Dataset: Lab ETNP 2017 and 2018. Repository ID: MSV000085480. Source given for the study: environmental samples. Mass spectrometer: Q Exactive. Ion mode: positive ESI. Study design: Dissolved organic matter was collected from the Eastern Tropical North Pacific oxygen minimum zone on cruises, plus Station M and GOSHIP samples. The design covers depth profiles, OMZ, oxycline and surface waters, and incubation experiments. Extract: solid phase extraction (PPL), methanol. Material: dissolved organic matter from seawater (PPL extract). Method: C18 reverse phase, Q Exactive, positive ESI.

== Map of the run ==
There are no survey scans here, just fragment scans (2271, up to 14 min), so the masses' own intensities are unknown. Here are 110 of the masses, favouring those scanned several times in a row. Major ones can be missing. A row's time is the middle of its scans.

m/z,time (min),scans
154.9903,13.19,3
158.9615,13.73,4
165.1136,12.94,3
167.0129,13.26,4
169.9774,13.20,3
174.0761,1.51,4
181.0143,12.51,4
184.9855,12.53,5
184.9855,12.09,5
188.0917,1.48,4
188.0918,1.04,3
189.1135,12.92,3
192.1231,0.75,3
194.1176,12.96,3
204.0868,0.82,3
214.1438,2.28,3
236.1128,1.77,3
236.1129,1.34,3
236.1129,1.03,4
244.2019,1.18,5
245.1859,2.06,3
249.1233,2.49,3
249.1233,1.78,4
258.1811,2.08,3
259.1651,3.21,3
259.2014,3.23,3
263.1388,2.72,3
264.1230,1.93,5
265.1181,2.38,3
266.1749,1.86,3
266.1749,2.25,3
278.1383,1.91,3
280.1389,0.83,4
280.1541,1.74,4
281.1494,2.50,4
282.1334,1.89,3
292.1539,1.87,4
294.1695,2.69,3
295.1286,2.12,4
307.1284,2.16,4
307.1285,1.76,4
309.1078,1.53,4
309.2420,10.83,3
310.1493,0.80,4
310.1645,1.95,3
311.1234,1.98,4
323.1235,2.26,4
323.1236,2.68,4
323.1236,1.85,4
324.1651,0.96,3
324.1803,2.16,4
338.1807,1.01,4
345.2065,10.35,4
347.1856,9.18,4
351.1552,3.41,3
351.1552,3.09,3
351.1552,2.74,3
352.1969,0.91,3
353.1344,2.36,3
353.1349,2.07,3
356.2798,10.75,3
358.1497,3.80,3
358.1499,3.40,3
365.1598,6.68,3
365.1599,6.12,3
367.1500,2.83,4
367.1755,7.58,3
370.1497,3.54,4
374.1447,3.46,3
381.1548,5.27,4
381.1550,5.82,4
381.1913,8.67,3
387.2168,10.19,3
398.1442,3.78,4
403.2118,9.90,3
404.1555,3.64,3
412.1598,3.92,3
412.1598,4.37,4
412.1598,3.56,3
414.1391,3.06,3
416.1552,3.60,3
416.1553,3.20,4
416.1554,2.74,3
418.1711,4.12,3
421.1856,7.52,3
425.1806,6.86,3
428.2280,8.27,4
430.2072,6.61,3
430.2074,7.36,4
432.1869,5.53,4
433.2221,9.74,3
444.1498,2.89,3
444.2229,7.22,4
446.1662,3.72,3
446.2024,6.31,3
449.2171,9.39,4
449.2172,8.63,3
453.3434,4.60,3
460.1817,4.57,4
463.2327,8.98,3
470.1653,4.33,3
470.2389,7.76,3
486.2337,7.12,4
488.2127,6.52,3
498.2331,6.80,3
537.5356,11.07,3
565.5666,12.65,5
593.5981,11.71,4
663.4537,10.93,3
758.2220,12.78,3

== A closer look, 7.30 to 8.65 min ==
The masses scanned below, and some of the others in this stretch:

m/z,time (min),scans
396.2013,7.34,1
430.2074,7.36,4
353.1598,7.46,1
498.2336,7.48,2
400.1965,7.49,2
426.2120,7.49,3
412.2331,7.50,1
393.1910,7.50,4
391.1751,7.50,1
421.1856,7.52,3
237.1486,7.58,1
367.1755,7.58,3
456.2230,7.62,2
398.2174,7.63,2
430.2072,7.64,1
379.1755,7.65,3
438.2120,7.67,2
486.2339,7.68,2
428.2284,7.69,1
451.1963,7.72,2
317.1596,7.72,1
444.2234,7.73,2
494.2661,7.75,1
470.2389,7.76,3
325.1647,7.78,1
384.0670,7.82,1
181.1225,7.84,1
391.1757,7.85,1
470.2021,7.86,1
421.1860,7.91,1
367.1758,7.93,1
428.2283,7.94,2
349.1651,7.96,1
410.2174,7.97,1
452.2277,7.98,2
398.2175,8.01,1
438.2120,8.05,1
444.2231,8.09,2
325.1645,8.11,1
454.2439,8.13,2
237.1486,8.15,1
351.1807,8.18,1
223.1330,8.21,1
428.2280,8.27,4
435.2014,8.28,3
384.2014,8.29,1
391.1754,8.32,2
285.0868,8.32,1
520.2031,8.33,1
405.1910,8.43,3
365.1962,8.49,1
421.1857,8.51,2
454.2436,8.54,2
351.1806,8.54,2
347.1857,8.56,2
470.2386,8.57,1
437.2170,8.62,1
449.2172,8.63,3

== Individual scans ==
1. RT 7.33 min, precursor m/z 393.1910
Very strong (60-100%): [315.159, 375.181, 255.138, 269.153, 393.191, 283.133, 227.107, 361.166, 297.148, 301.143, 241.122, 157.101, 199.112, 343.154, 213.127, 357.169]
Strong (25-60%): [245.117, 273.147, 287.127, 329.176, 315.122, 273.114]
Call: The ion is C21H29O7+.
Assigned peaks: 157.101: C12H13+; 199.112: C14H15O+; 213.127: C15H17O+; 227.107: C15H15O2+; 241.122: C16H17O2+; 245.117: C15H17O3+; 255.138: C17H19O2+; 269.153: C18H21O2+; 283.133: C18H19O3+; 287.127: C17H19O4+; 297.148: C19H21O3+; 301.143: C18H21O4+; 315.122: C18H19O5+; 315.159: C19H23O4+; 329.176: C20H25O4+; 343.154: C20H23O5+; 357.169: C21H25O5+; 361.166: C20H25O6+; 375.181: C21H27O6+; 393.191: C21H29O7+ precursor

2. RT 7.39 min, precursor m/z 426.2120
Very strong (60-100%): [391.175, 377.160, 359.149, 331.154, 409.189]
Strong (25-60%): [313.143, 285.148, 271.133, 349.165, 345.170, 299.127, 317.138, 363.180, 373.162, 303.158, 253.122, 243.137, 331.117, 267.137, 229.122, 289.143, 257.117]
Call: Ion C21H32NO8+, likely [M+NH4]+ of C21H28O8; structure open.
Assigned peaks: 229.122: C15H17O2+; 243.137: C16H19O2+; 267.137: C18H19O2+; 285.148: C18H21O3+; 289.143: C17H21O4+; 299.127: C18H19O4+; 303.158: C18H23O4+; 313.143: C19H21O4+; 317.138: C18H21O5+; 331.117: C18H19O6+; 331.154: C19H23O5+; 345.170: C20H25O5+; 349.165: C19H25O6+; 359.149: C20H23O6+; 363.180: C20H27O6+; 377.160: C20H25O7+; 391.175: C21H27O7+

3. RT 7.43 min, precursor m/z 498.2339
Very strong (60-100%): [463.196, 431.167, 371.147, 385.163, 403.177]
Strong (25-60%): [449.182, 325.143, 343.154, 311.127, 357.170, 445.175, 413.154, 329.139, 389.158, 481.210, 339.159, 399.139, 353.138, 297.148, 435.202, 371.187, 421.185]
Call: Ion C24H36NO10+, likely [M+NH4]+ of C24H32O10; structure open.
Assigned peaks: 339.159: C21H23O4+; 353.138: C21H21O5+; 357.170: C21H25O5+; 371.147: C21H23O6+; 371.187: C22H27O5+; 385.163: C22H25O6+; 389.158: C21H25O7+; 403.177: C22H27O7+; 421.185: C22H29O8+; 435.202: C23H31O8+; 449.182: C23H29O9+; 463.196: C24H31O9+

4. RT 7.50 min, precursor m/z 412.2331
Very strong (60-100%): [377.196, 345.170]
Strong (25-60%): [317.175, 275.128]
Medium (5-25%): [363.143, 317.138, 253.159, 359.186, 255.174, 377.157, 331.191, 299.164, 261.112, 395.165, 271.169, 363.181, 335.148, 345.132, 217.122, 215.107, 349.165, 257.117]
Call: Ion C21H34NO7+, likely [M+NH4]+ of C21H30O7; structure open.
Assigned peaks: 215.107: C14H15O2+; 217.122: C14H17O2+; 253.159: C18H21O+; 255.174: C18H23O+; 271.169: C18H23O2+; 299.164: C19H23O3+; 317.138: C18H21O5+; 317.175: C19H25O4+; 331.191: C20H27O4+; 335.148: C18H23O6+; 345.170: C20H25O5+; 349.165: C19H25O6+; 359.186: C21H27O5+; 363.181: C20H27O6+; 377.196: C21H29O6+

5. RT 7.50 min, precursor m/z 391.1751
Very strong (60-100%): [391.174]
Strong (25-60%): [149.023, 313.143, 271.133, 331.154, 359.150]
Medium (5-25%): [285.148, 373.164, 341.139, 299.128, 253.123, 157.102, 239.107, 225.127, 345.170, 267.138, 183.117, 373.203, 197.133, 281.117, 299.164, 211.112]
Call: The ion is C21H27O7+.
Assigned peaks: 149.023: C8H5O3+; 157.102: C12H13+; 183.117: C14H15+; 197.133: C15H17+; 211.112: C15H15O+; 225.127: C16H17O+; 239.107: C16H15O2+; 253.123: C17H17O2+; 267.138: C18H19O2+; 271.133: C17H19O3+; 281.117: C18H17O3+; 285.148: C18H21O3+; 299.128: C18H19O4+; 299.164: C19H23O3+; 313.143: C19H21O4+; 331.154: C19H23O5+; 341.139: C20H21O5+; 345.170: C20H25O5+; 359.150: C20H23O6+; 373.164: C21H25O6+; 391.174: C21H27O7+ precursor

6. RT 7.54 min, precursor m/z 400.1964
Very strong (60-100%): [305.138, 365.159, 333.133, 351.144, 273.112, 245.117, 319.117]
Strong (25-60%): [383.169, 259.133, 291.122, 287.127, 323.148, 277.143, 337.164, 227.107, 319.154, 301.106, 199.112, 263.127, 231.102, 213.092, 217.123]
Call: The ion is C19H30NO8+.
Assigned peaks: 199.112: C14H15O+; 213.092: C14H13O2+; 217.123: C14H17O2+; 259.133: C16H19O3+; 263.127: C15H19O4+; 273.112: C16H17O4+; 277.143: C16H21O4+; 287.127: C17H19O4+; 291.122: C16H19O5+; 301.106: C17H17O5+; 305.138: C17H21O5+; 319.117: C17H19O6+; 319.154: C18H23O5+; 323.148: C17H23O6+; 333.133: C18H21O6+; 337.164: C18H25O6+; 351.144: C18H23O7+; 365.159: C19H25O7+; 383.169: C19H27O8+

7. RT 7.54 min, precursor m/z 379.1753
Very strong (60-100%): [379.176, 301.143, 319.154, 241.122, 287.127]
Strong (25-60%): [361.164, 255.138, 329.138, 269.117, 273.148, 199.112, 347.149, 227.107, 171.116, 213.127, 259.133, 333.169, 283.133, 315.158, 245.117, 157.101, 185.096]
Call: The ion is C20H27O7+.
Assigned peaks: 157.101: C12H13+; 171.116: C13H15+; 185.096: C13H13O+; 199.112: C14H15O+; 213.127: C15H17O+; 227.107: C15H15O2+; 241.122: C16H17O2+; 245.117: C15H17O3+; 255.138: C17H19O2+; 259.133: C16H19O3+; 269.117: C17H17O3+; 273.148: C17H21O3+; 283.133: C18H19O3+; 287.127: C17H19O4+; 301.143: C18H21O4+; 315.158: C19H23O4+; 319.154: C18H23O5+; 329.138: C19H21O5+; 333.169: C19H25O5+; 347.149: C19H23O6+; 361.164: C20H25O6+; 379.176: C20H27O7+ precursor

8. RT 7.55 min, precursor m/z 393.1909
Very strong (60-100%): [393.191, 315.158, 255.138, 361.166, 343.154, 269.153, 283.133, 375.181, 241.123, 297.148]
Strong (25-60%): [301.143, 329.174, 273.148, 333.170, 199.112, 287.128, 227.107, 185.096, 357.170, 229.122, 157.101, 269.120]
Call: The ion is C21H29O7+.
Assigned peaks: 157.101: C12H13+; 185.096: C13H13O+; 199.112: C14H15O+; 227.107: C15H15O2+; 229.122: C15H17O2+; 241.123: C16H17O2+; 255.138: C17H19O2+; 269.153: C18H21O2+; 273.148: C17H21O3+; 283.133: C18H19O3+; 287.128: C17H19O4+; 297.148: C19H21O3+; 301.143: C18H21O4+; 315.158: C19H23O4+; 329.174: C20H25O4+; 333.170: C19H25O5+; 343.154: C20H23O5+; 357.170: C21H25O5+; 361.166: C20H25O6+; 375.181: C21H27O6+; 393.191: C21H29O7+ precursor

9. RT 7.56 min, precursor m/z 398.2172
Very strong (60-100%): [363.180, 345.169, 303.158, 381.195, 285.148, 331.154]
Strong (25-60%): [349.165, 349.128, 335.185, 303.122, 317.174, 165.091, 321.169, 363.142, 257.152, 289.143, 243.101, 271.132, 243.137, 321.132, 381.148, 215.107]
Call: Ion C20H32NO7+, likely [M+NH4]+ of C20H28O7; structure open.
Assigned peaks: 165.091: C10H13O2+; 215.107: C14H15O2+; 257.152: C17H21O2+; 271.132: C17H19O3+; 285.148: C18H21O3+; 289.143: C17H21O4+; 303.122: C17H19O5+; 303.158: C18H23O4+; 317.174: C19H25O4+; 321.132: C17H21O6+; 321.169: C18H25O5+; 331.154: C19H23O5+; 335.185: C19H27O5+; 345.169: C20H25O5+; 349.165: C19H25O6+; 363.180: C20H27O6+

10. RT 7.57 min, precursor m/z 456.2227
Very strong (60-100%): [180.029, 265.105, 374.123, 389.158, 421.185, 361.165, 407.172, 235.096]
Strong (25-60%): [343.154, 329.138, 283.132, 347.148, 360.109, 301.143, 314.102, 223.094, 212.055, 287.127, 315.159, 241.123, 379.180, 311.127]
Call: The ion is C22H34NO9+.
Assigned peaks: 180.029: C8H6NO4+; 212.055: C9H10NO5+; 235.096: C13H15O4+; 241.123: C16H17O2+; 311.127: C19H19O4+; 315.159: C19H23O4+; 329.138: C19H21O5+; 343.154: C20H23O5+; 347.148: C19H23O6+; 361.165: C20H25O6+; 389.158: C21H25O7+; 421.185: C22H29O8+

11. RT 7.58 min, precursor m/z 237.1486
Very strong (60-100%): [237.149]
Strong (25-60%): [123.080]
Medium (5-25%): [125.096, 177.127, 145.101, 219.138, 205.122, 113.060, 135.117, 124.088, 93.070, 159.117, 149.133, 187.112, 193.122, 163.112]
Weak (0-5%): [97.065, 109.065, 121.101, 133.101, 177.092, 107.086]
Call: The ion is C14H21O3+.
Assigned peaks: 93.070: C7H9+; 97.065: C6H9O+; 107.086: C8H11+; 109.065: C7H9O+; 113.060: C6H9O2+; 121.101: C9H13+; 123.080: C8H11O+; 125.096: C8H13O+; 133.101: C10H13+; 135.117: C10H15+; 145.101: C11H13+; 149.133: C11H17+; 159.117: C12H15+; 163.112: C11H15O+; 177.127: C12H17O+; 187.112: C13H15O+; 193.122: C12H17O2+; 205.122: C13H17O2+; 219.138: C14H19O2+; 237.149: C14H21O3+ precursor

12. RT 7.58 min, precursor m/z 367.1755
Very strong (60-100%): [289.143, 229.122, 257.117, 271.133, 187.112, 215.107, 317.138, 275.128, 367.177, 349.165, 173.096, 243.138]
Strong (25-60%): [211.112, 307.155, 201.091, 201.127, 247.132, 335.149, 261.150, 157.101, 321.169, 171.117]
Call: The ion is C19H27O7+.
Assigned peaks: 157.101: C12H13+; 171.117: C13H15+; 173.096: C12H13O+; 187.112: C13H15O+; 201.091: C13H13O2+; 201.127: C14H17O+; 215.107: C14H15O2+; 229.122: C15H17O2+; 243.138: C16H19O2+; 247.132: C15H19O3+; 257.117: C16H17O3+; 261.150: C16H21O3+; 271.133: C17H19O3+; 275.128: C16H19O4+; 289.143: C17H21O4+; 307.155: C17H23O5+; 317.138: C18H21O5+; 321.169: C18H25O5+; 335.149: C18H23O6+; 349.165: C19H25O6+; 367.177: C19H27O7+ precursor

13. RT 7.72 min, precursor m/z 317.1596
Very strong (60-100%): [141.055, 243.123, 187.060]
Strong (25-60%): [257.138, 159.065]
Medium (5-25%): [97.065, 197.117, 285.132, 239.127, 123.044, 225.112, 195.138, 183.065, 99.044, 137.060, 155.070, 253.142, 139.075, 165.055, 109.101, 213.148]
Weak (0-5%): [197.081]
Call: Ion C15H25O7+, likely [M+H]+ of C15H24O7; structure open.
Assigned peaks: 97.065: C6H9O+; 99.044: C5H7O2+; 109.101: C8H13+; 123.044: C7H7O2+; 137.060: C8H9O2+; 139.075: C8H11O2+; 141.055: C7H9O3+; 155.070: C8H11O3+; 159.065: C7H11O4+; 165.055: C9H9O3+; 183.065: C9H11O4+; 187.060: C8H11O5+; 195.138: C12H19O2+; 197.081: C10H13O4+; 197.117: C11H17O3+; 213.148: C12H21O3+; 225.112: C12H17O4+; 239.127: C13H19O4+; 243.123: C12H19O5+; 257.138: C13H21O5+; 285.132: C14H21O6+

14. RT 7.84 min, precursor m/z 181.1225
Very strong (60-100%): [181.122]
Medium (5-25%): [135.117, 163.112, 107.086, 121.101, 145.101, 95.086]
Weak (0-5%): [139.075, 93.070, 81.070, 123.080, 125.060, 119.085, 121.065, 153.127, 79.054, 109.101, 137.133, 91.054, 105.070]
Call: Dihydroactinidiolide, C11H16O2, [M+H]+, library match (level 2). SMILES CC1(C)CCCC2(C)OC(=O)C=C12. (Organoheterocyclic compounds / Benzofurans).
Assigned peaks: 79.054: C6H7+; 81.070: C6H9+; 91.054: C7H7+; 93.070: C7H9+; 95.086: C7H11+; 105.070: C8H9+; 107.086: C8H11+; 109.101: C8H13+; 119.085: C9H11+; 121.065: C8H9O+; 121.101: C9H13+; 123.080: C8H11O+; 125.060: C7H9O2+; 135.117: C10H15+; 137.133: C10H17+; 139.075: C8H11O2+; 145.101: C11H13+; 153.127: C10H17O+; 163.112: C11H15O+; 181.122: C11H17O2+ precursor

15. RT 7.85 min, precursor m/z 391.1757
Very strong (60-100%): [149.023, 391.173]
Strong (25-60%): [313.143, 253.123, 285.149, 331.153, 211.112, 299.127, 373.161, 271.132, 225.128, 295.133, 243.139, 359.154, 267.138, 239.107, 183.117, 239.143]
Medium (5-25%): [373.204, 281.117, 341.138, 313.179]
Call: The ion is C21H27O7+.
Assigned peaks: 149.023: C8H5O3+; 183.117: C14H15+; 211.112: C15H15O+; 225.128: C16H17O+; 239.107: C16H15O2+; 239.143: C17H19O+; 253.123: C17H17O2+; 267.138: C18H19O2+; 271.132: C17H19O3+; 281.117: C18H17O3+; 285.149: C18H21O3+; 295.133: C19H19O3+; 299.127: C18H19O4+; 313.143: C19H21O4+; 313.179: C20H25O3+; 331.153: C19H23O5+; 341.138: C20H21O5+; 391.173: C21H27O7+ precursor

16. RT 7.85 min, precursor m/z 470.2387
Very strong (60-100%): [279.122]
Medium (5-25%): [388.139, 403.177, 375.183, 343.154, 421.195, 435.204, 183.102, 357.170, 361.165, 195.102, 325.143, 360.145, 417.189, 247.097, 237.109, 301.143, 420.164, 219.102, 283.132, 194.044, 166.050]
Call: Ion C23H36NO9+, likely [M+NH4]+ of C23H32O9; structure open.
Assigned peaks: 166.050: C8H8NO3+; 183.102: C10H15O3+; 194.044: C9H8NO4+; 195.102: C11H15O3+; 219.102: C13H15O3+; 247.097: C14H15O4+; 279.122: C15H19O5+; 325.143: C20H21O4+; 343.154: C20H23O5+; 357.170: C21H25O5+; 361.165: C20H25O6+; 403.177: C22H27O7+

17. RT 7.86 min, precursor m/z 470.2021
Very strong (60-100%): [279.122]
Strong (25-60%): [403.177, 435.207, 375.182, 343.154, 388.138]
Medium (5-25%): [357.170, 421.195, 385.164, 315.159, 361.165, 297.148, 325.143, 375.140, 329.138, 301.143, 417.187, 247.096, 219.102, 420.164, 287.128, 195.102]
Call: The ion is C22H32NO10+.
Assigned peaks: 195.102: C11H15O3+; 219.102: C13H15O3+; 247.096: C14H15O4+; 279.122: C15H19O5+; 287.128: C17H19O4+; 297.148: C19H21O3+; 301.143: C18H21O4+; 315.159: C19H23O4+; 325.143: C20H21O4+; 329.138: C19H21O5+; 343.154: C20H23O5+; 357.170: C21H25O5+; 361.165: C20H25O6+; 375.182: C21H27O6+; 388.138: C20H22NO7+; 420.164: C21H26NO8+

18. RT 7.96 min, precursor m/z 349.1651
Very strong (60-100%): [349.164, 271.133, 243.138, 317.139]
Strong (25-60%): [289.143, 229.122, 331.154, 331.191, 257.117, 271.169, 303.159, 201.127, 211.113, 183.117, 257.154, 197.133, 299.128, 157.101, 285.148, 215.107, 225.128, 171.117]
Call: The ion is C19H25O6+.
Assigned peaks: 157.101: C12H13+; 171.117: C13H15+; 183.117: C14H15+; 197.133: C15H17+; 201.127: C14H17O+; 211.113: C15H15O+; 215.107: C14H15O2+; 225.128: C16H17O+; 229.122: C15H17O2+; 243.138: C16H19O2+; 257.117: C16H17O3+; 257.154: C17H21O2+; 271.133: C17H19O3+; 271.169: C18H23O2+; 285.148: C18H21O3+; 289.143: C17H21O4+; 299.128: C18H19O4+; 303.159: C18H23O4+; 317.139: C18H21O5+; 331.154: C19H23O5+; 349.164: C19H25O6+ precursor

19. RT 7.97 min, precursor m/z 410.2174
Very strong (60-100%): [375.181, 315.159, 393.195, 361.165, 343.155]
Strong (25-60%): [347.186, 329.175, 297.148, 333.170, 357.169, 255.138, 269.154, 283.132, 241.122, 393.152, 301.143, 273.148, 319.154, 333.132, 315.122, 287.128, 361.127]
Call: Ion C21H32NO7+, likely [M+NH4]+ of C21H28O7; structure open.
Assigned peaks: 269.154: C18H21O2+; 273.148: C17H21O3+; 283.132: C18H19O3+; 297.148: C19H21O3+; 301.143: C18H21O4+; 315.122: C18H19O5+; 315.159: C19H23O4+; 319.154: C18H23O5+; 329.175: C20H25O4+; 333.132: C18H21O6+; 333.170: C19H25O5+; 343.155: C20H23O5+; 347.186: C20H27O5+; 357.169: C21H25O5+; 361.165: C20H25O6+; 375.181: C21H27O6+

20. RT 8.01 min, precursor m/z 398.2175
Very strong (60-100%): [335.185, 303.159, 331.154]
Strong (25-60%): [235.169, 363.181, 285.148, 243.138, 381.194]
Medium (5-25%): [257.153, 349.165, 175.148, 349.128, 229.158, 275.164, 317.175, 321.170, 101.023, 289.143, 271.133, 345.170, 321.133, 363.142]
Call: Ion C20H32NO7+, likely [M+NH4]+ of C20H28O7; structure open.
Assigned peaks: 101.023: C4H5O3+; 175.148: C13H19+; 229.158: C16H21O+; 235.169: C15H23O2+; 257.153: C17H21O2+; 271.133: C17H19O3+; 275.164: C17H23O3+; 285.148: C18H21O3+; 289.143: C17H21O4+; 303.159: C18H23O4+; 317.175: C19H25O4+; 321.133: C17H21O6+; 321.170: C18H25O5+; 331.154: C19H23O5+; 335.185: C19H27O5+; 345.170: C20H25O5+; 349.165: C19H25O6+; 363.181: C20H27O6+

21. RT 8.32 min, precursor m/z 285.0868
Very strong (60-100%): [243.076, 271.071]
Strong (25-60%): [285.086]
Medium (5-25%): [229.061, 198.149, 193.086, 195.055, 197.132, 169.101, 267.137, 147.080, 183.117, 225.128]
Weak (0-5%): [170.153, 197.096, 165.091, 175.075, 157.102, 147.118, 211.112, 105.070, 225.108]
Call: Ion C15H13N2O4+, likely [M+H]+ of C15H12N2O4; structure open.
Ranked candidates for C15H12N2O4 [M+H]+: dimethyl 9H-pyrido[3,4-b]indole-1,3-dicarboxylate, COC(=O)c1cc2c([nH]c3ccccc32)c(C(=O)OC)n1 0.37; methyl 4-acetyloxy-9H-pyrido[3,4-b]indole-1-carboxylate, COC(=O)c1ncc(OC(C)=O)c2c1[nH]c1ccccc12 0.09; methyl 6-methoxy-1-oxo-4H-4,7-phenanthroline-3-carboxylate, COC(=O)c1cc(=O)c2c(cc(OC)c3ncccc32)[nH]1 0.03; other 0.51
Assigned peaks: 157.102: C12H13+; 169.101: C13H13+; 175.075: C11H11O2+; 195.055: C12H7N2O+; 197.096: C14H13O+; 229.061: C12H9N2O3+; 243.076: C13H11N2O3+; 271.071: C14H11N2O4+; 285.086: C15H13N2O4+ precursor

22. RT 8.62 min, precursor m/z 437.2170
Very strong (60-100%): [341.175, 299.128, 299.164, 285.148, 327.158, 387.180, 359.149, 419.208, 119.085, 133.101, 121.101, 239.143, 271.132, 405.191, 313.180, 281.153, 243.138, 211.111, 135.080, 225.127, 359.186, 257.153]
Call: Ion C23H33O8+, likely [M+H]+ of C23H32O8; structure open. Class: Prenol lipids.
Assigned peaks: 119.085: C9H11+; 121.101: C9H13+; 133.101: C10H13+; 135.080: C9H11O+; 211.111: C15H15O+; 225.127: C16H17O+; 239.143: C17H19O+; 243.138: C16H19O2+; 257.153: C17H21O2+; 271.132: C17H19O3+; 285.148: C18H21O3+; 299.164: C19H23O3+; 313.180: C20H25O3+; 327.158: C20H23O4+; 341.175: C21H25O4+; 359.149: C20H23O6+; 359.186: C21H27O5+; 387.180: C22H27O6+; 405.191: C22H29O7+; 419.208: C23H31O7+

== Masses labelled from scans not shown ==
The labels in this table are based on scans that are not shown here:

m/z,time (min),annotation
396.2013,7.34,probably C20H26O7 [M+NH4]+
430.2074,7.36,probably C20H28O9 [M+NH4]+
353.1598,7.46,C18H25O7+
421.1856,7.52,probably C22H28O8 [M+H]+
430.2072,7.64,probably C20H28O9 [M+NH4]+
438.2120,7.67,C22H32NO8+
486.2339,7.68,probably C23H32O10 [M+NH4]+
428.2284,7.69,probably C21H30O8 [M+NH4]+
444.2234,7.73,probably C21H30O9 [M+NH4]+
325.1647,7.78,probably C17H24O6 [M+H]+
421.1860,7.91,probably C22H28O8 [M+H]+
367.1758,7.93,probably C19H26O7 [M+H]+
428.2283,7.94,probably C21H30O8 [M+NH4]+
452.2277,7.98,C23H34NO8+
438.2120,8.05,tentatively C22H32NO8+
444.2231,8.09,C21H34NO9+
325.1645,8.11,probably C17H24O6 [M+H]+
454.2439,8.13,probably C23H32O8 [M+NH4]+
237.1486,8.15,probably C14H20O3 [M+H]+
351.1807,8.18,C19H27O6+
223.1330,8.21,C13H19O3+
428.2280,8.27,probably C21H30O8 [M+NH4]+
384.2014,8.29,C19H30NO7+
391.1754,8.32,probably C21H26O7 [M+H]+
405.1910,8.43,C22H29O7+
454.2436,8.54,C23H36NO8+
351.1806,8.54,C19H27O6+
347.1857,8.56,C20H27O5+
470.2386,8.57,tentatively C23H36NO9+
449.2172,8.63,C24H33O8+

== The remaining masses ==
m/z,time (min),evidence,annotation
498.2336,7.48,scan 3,probably C24H32O10 [M+NH4]+
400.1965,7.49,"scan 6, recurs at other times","C19H30NO8+ (perhaps background, or a peak's tail)"
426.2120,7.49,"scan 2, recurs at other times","probably C21H28O8 [M+NH4]+ (perhaps background, or a peak's tail)"
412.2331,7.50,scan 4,probably C21H30O7 [M+NH4]+
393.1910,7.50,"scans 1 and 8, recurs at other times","C21H29O7+ (perhaps background, or a peak's tail)"
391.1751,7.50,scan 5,C21H27O7+
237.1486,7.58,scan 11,C14H21O3+
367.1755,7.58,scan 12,C19H27O7+
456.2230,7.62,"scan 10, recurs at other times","C22H34NO9+ (perhaps background, or a peak's tail)"
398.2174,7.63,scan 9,probably C20H28O7 [M+NH4]+
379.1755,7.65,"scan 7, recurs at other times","C20H27O7+ (perhaps background, or a peak's tail)"
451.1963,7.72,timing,probably [M+H-H2O]+ of the molecule that gives 486.2339 (C23H32O10)
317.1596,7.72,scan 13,probably C15H24O7 [M+H]+
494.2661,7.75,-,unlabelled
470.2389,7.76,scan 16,probably C23H32O9 [M+NH4]+
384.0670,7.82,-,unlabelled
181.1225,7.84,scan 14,"putatively Dihydroactinidiolide, C11H16O2 [M+H]+"
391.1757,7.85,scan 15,C21H27O7+
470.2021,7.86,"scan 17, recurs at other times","C22H32NO10+ (perhaps background, or a peak's tail)"
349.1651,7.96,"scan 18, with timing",probably [M+H-H2O]+ of the molecule that gives 367.1758 (C19H26O7)
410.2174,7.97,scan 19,probably C21H28O7 [M+NH4]+
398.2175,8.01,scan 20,probably C20H28O7 [M+NH4]+
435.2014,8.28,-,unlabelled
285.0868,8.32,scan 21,probably C15H12N2O4 [M+H]+
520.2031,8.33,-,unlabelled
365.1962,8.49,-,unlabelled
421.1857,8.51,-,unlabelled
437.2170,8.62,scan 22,probably C23H32O8 [M+H]+

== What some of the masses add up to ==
- At 7.68 min, 2 masses probably come from one molecule, C23H32O10: 486.2339 [M+NH4]+ and 451.1963 [M+H-H2O]+.
- At 7.93 min, 2 masses probably come from one molecule, C19H26O7: 367.1758 [M+H]+ and 349.1651 [M+H-H2O]+.